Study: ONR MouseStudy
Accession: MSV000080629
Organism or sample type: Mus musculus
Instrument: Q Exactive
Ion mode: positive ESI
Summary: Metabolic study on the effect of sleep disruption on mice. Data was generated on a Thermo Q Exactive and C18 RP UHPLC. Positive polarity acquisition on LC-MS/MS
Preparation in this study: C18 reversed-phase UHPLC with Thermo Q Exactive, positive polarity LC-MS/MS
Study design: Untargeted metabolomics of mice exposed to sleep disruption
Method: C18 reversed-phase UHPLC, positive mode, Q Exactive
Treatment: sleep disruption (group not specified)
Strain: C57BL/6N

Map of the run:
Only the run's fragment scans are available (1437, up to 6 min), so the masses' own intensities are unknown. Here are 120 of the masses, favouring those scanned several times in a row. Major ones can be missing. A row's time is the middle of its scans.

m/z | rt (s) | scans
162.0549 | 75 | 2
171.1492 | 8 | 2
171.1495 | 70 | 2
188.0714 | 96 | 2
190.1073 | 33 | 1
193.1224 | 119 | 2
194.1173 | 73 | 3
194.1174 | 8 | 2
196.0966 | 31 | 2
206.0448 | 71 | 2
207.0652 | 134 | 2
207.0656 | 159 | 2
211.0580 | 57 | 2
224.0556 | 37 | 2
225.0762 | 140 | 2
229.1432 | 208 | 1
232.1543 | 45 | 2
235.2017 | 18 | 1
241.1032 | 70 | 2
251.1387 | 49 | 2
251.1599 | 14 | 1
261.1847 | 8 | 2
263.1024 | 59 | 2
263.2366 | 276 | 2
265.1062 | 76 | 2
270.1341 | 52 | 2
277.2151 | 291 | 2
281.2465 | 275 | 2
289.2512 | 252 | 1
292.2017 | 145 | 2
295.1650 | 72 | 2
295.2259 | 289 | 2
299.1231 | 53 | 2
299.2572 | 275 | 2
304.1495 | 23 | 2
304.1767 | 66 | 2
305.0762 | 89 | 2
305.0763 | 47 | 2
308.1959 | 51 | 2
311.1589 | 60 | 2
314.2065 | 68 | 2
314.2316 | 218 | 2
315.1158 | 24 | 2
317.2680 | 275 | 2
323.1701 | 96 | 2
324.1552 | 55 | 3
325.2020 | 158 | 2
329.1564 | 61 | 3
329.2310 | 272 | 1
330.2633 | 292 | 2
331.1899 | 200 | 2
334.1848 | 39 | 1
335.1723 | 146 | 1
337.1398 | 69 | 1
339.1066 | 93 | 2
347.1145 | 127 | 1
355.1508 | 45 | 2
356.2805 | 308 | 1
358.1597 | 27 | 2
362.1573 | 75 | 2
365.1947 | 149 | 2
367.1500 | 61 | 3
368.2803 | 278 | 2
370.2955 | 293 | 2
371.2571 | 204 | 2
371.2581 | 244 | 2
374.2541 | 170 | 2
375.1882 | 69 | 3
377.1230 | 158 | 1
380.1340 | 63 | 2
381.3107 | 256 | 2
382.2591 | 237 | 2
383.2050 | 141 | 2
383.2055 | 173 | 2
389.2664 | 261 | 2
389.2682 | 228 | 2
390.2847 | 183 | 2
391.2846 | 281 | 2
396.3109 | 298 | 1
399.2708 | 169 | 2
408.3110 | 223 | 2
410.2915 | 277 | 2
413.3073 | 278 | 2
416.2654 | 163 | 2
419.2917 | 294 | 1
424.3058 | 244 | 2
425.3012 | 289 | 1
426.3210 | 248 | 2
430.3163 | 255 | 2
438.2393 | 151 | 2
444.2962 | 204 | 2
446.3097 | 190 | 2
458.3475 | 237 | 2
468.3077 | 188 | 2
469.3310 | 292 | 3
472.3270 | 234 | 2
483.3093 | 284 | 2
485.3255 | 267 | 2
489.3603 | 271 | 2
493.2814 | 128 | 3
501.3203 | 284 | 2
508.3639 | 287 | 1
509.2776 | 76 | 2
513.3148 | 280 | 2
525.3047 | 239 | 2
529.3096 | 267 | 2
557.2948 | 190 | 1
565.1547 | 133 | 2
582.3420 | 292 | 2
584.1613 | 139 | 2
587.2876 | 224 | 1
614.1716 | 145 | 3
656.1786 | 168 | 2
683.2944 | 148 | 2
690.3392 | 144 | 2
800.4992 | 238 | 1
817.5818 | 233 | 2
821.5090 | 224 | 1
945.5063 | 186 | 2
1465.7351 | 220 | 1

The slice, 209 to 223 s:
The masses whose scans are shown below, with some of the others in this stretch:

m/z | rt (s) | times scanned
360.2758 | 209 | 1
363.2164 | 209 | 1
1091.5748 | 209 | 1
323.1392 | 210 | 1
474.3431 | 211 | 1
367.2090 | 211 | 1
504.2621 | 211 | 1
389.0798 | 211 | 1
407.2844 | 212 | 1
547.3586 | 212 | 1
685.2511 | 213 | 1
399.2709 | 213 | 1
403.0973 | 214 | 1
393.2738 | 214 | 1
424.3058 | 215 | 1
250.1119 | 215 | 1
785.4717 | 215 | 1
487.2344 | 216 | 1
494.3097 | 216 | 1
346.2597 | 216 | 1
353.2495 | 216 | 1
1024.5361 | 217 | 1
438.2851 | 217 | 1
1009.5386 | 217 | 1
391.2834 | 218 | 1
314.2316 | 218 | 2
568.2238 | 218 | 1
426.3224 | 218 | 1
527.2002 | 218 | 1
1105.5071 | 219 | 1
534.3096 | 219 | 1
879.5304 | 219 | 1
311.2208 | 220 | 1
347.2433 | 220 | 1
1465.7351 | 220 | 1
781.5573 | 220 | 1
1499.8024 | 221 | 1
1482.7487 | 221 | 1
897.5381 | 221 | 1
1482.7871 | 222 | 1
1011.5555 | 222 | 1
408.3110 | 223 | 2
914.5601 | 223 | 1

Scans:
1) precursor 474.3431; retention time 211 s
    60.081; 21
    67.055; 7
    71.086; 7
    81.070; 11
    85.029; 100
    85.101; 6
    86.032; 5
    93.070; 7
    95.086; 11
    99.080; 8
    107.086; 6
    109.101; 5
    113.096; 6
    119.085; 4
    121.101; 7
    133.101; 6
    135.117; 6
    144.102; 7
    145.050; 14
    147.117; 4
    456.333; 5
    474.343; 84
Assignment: Tentatively the lipid CAR 18:1;O3 (C25H47NO7, [M+H]+).

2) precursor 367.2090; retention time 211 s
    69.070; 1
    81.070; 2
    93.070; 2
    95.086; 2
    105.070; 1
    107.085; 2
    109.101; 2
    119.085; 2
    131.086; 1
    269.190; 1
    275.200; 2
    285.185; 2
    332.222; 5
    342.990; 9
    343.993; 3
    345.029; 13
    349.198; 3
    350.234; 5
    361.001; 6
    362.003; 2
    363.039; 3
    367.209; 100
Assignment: Precursor loses H2O to 349.198. Fragments: 349.198 C18H30NaO5+, 95.086 C7H11+, 81.070 C6H9+. Likely formula C18H32O6 ([M+Na]+, ion C18H32NaO6+).

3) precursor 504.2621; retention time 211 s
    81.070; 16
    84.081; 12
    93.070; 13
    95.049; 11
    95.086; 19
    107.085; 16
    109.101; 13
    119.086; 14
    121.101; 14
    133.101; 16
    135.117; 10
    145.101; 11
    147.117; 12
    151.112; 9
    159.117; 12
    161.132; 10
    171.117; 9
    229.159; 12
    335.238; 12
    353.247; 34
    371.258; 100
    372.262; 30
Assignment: Composition C24H42NO8S+; not identified further. Likely class: Steroids and steroid derivatives.

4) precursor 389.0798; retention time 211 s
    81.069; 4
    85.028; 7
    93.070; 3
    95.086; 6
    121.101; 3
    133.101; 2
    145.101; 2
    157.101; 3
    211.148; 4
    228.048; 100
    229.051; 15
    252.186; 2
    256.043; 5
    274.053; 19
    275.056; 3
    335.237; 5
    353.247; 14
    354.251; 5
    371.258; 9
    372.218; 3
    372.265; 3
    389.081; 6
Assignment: Small ions: 95.086 C7H11+, 85.028 C4H5O2+. Tentative formulas, best first: C18H17N2O6S+ 0.27; C20H19Cl2N2O2+ 0.10. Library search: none.

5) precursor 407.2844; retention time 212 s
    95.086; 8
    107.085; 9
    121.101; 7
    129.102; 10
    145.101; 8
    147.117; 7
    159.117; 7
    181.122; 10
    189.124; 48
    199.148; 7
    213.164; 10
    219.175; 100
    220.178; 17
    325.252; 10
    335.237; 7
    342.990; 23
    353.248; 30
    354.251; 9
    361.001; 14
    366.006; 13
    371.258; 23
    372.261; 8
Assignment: Small ions: 159.117 C12H15+, 147.117 C11H15+, 145.101 C11H13+, 107.085 C8H11+, 95.086 C7H11+. Formula: undetermined. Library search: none.

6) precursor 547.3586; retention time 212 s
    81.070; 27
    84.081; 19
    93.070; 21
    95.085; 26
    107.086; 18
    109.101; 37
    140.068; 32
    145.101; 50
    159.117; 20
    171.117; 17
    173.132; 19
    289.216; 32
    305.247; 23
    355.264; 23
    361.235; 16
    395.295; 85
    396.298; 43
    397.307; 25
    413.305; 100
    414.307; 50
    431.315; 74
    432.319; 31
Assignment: Small ions: 145.101 C11H13+, 109.101 C8H13+, 95.085 C7H11+, 93.070 C7H9+, 81.070 C6H9+. Formula: undetermined. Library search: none.

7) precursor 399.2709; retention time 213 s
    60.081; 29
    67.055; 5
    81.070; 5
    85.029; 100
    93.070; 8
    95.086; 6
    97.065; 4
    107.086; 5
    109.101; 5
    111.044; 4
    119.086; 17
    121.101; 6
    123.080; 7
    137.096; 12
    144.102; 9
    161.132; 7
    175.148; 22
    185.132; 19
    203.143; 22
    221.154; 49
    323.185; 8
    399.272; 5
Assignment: Best ion formula, uncertain: C20H40NaO6+. Another ion of the same compound would help confirm this.

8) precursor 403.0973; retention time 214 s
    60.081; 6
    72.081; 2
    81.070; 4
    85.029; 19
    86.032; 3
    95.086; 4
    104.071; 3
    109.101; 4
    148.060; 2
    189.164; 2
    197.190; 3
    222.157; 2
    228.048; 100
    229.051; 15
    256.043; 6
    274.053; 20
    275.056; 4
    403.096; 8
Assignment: Small ions: 85.029 C4H5O2+, 60.081 C3H10N+. Tentative formulas, best first: C19H19N2O6S+ 0.22. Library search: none.

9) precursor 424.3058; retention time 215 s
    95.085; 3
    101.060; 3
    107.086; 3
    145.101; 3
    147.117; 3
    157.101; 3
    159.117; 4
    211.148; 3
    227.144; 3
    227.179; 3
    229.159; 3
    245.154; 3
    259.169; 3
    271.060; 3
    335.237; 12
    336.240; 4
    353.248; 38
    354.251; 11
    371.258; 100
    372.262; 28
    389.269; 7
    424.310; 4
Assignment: Likely 3-Dehydrocholic acid, CC(CCC(=O)O)C1CCC2C3C(O)CC4CC(=O)CCC4(C)C3CC(O)C12C or a close isomer (C24H38O5, [M+NH4]+). Likely class: Steroids and steroid derivatives.
Ranked candidates for C24H38O5 [M+NH4]+:
3-Dehydrocholic acid, CC(CCC(=O)O)C1CCC2C3C(O)CC4CC(=O)CCC4(C)C3CC(O)C12C, p=0.39
other, p=0.61

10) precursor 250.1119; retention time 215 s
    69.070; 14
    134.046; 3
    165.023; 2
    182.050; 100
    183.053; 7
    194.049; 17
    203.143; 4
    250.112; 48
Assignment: Precursor loses C4H8 to 194.049, C5H8 to 182.050. Assigned product ions: 194.049 C7H8N5S+, 182.050 C6H8N5S+, 69.070 C5H9+. Tentatively N-(3-methylbut-2-enyl)-2-methylsulfanyl-7H-purin-6-amine, CSc1nc(NCC=C(C)C)c2[nH]cnc2n1 (C11H15N5S, [M+H]+).
Ranked candidates for C11H15N5S [M+H]+:
N-(3-methylbut-2-enyl)-2-methylsulfanyl-7H-purin-6-amine, CSc1nc(NCC=C(C)C)c2[nH]cnc2n1, p=0.62
other, p=0.38

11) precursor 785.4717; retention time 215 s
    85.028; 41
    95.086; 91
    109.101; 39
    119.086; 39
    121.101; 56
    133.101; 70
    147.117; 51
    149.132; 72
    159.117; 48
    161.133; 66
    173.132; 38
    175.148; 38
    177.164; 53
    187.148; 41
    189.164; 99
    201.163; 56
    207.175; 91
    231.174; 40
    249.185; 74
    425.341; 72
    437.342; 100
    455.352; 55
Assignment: Small ions: 161.133 C12H17+, 149.132 C11H17+, 147.117 C11H15+, 133.101 C10H13+, 95.086 C7H11+. Formula: undetermined. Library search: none.

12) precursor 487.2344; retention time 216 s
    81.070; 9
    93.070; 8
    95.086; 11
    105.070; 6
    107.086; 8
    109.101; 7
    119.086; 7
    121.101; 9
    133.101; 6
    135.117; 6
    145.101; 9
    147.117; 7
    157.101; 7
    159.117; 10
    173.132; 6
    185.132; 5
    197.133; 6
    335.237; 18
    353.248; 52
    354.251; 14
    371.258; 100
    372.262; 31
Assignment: Likely formula C24H38O8S ([M+H]+, ion C24H39O8S+).

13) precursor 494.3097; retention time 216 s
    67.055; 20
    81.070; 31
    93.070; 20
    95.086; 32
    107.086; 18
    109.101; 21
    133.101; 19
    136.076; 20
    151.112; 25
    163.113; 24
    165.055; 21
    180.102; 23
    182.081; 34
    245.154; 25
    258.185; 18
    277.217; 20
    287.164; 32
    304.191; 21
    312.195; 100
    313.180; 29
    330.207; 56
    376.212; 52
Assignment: Likely formula C27H43NO7 ([M+H]+, ion C27H44NO7+).

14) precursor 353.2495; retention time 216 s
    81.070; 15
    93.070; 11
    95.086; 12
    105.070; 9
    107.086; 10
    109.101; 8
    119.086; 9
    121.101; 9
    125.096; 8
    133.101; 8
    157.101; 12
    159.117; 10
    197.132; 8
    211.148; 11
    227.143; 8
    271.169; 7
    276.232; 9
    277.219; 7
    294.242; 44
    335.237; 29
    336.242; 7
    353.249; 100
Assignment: Likely formula C24H36O4 ([M+H-2H2O]+, ion C24H33O2+). Likely class: Steroids and steroid derivatives.

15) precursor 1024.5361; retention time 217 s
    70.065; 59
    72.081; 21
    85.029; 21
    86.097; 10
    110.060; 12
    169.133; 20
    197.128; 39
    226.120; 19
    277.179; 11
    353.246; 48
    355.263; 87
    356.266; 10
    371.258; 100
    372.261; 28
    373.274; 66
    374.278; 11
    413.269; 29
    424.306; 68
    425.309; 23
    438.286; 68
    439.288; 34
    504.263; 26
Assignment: Small ions: 86.097 C5H12N+, 85.029 C4H5O2+, 72.081 C4H10N+, 70.065 C4H8N+. Formula: undetermined. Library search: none.

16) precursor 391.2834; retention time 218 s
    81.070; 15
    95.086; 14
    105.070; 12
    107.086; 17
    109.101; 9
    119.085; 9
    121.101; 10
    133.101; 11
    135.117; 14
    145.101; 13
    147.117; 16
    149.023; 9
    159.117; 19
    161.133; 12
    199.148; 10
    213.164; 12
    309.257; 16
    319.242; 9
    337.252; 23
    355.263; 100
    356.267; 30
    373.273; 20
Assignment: Precursor loses H2O to 373.273, 2 H2O to 355.263, 3 H2O to 337.252. Likely 12-Ketolithocholic acid, CC(CCC(=O)O)C1CCC2C3CCC4CC(O)CCC4(C)C3CC(=O)C12C or a close isomer (C24H38O4, [M+H]+). Likely class: Steroids and steroid derivatives.
Ranked candidates for C24H38O4 [M+H]+:
12-Ketolithocholic acid, CC(CCC(=O)O)C1CCC2C3CCC4CC(O)CCC4(C)C3CC(=O)C12C, p=0.28
CC(CCC(=O)O)C1CCC2C3CCC4CCCCC4(C)C3C(=O)C(O)C12C, p=0.07
3beta-Hydroxy-11-oxo-5beta-cholan-24-oic Acid, CC(CCC(=O)O)C1CCC2C3CCC4CC(O)CCC4(C)C3C(=O)CC12C, p=0.04
3a,7k-chenodeoxy-cholic-acid, CC(CCC(=O)O)C1CCC2C3C(=O)CC4CC(O)CCC4(C)C3CCC12C, p=0.04
7beta-Hydroxy-12-oxo-5beta-cholan-24-oic Acid, CC(CCC(=O)O)C1CCC2C3C(O)CC4CCCCC4(C)C3CC(=O)C12C, p=0.04
other, p=0.53

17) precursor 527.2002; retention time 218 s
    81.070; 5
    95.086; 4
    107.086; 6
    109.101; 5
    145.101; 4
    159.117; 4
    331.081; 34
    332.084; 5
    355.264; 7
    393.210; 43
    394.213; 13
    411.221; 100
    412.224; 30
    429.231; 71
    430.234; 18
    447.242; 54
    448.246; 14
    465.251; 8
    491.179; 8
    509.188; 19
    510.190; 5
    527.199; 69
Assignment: Precursor loses SO3 to 447.242. Small ions: 107.086 C8H11+. Formula: undetermined. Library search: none.

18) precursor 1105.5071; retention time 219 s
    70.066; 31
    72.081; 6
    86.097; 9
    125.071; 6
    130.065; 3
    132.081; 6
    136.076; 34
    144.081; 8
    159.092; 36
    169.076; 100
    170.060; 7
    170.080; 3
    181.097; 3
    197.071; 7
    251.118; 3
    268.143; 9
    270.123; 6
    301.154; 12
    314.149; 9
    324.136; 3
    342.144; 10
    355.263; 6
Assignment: Small ions: 159.092 C10H11N2+, 144.081 C10H10N+, 86.097 C5H12N+, 72.081 C4H10N+, 70.066 C4H8N+. Formula: undetermined. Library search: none.

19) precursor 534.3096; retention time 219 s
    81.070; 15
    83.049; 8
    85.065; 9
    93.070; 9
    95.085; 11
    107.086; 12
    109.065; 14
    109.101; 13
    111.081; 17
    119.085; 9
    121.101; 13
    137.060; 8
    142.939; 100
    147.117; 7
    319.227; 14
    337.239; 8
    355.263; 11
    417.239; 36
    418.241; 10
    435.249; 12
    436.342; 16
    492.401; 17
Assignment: Small ions: 119.085 C9H11+, 109.101 C8H13+, 107.086 C8H11+, 95.085 C7H11+, 81.070 C6H9+. Formula: undetermined. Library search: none.

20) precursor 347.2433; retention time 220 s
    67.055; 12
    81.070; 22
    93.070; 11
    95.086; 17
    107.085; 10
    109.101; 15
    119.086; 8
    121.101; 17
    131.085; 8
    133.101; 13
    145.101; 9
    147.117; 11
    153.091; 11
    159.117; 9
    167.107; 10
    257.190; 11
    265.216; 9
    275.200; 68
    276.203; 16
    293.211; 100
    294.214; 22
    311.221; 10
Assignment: Precursor loses 3 H2O to 293.211. Likely formula C18H34O6 ([M+H]+, ion C18H35O6+). Likely class: Fatty Acyls.

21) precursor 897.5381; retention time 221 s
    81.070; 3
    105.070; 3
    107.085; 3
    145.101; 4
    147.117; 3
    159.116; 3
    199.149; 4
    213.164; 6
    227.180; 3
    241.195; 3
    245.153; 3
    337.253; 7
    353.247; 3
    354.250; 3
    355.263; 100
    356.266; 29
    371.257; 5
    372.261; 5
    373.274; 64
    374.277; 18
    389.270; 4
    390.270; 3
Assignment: Best ion formula, uncertain: C48H78N2NaO12+. Another ion of the same compound would help confirm this.

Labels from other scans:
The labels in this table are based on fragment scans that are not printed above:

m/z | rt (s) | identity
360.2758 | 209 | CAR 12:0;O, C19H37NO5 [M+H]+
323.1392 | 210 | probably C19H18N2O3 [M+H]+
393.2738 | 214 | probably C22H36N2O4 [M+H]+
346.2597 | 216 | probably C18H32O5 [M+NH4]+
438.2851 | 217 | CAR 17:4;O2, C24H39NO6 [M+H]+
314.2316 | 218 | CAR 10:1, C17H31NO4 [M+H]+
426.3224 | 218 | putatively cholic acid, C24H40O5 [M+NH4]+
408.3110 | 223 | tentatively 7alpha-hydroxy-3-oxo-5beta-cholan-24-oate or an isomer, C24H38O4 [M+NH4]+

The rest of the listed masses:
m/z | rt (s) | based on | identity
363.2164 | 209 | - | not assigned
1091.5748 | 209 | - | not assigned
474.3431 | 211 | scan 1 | tentatively CAR 18:1;O3, C25H47NO7 [M+H]+
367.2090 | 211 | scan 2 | probably C18H32O6 [M+Na]+
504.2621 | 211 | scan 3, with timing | probably [M+NH4]+ of the molecule that gives 487.2344 (C24H38O8S)
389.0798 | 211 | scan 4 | not assigned
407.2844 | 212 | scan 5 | not assigned
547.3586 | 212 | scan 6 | not assigned
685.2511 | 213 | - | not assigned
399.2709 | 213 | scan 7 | tentatively C20H40NaO6+
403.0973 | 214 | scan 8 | not assigned
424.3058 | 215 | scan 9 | likely 3-Dehydrocholic acid or an isomer, C24H38O5 [M+NH4]+
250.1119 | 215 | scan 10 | tentatively N-(3-methylbut-2-enyl)-2-methylsulfanyl-7H-purin-6-amine, C11H15N5S [M+H]+
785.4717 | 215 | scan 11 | not assigned
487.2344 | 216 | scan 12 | probably C24H38O8S [M+H]+
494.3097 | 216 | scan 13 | probably C27H43NO7 [M+H]+
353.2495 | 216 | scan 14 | probably C24H36O4 [M+H-2H2O]+
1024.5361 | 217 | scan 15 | not assigned
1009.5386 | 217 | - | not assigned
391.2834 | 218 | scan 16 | likely 12-Ketolithocholic acid or an isomer, C24H38O4 [M+H]+
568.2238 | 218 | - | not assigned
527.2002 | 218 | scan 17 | not assigned
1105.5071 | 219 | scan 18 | not assigned
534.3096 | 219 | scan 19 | not assigned
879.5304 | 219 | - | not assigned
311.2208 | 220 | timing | probably [M+H-2H2O]+ of the molecule that gives 347.2433 (C18H34O6)
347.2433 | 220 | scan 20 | probably C18H34O6 [M+H]+
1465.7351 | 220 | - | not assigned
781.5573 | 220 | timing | probably [2M+H]+ of the molecule that gives 391.2834 (likely 12-Ketolithocholic acid or an isomer)
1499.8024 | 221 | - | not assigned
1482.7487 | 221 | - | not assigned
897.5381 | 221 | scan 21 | tentatively C48H78N2NaO12+
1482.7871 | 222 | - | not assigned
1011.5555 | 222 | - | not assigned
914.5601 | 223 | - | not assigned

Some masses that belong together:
- At 216 s, 2 masses probably come from one molecule, C24H38O8S: 487.2344 [M+H]+ and 504.2621 [M+NH4]+.
- At 218 s, 2 masses probably come from one molecule, likely 12-Ketolithocholic acid or an isomer (C24H38O4): 391.2834 [M+H]+ and 781.5573 [2M+H]+.
- At 220 s, 2 masses probably come from one molecule, C18H34O6: 347.2433 [M+H]+ and 311.2208 [M+H-2H2O]+.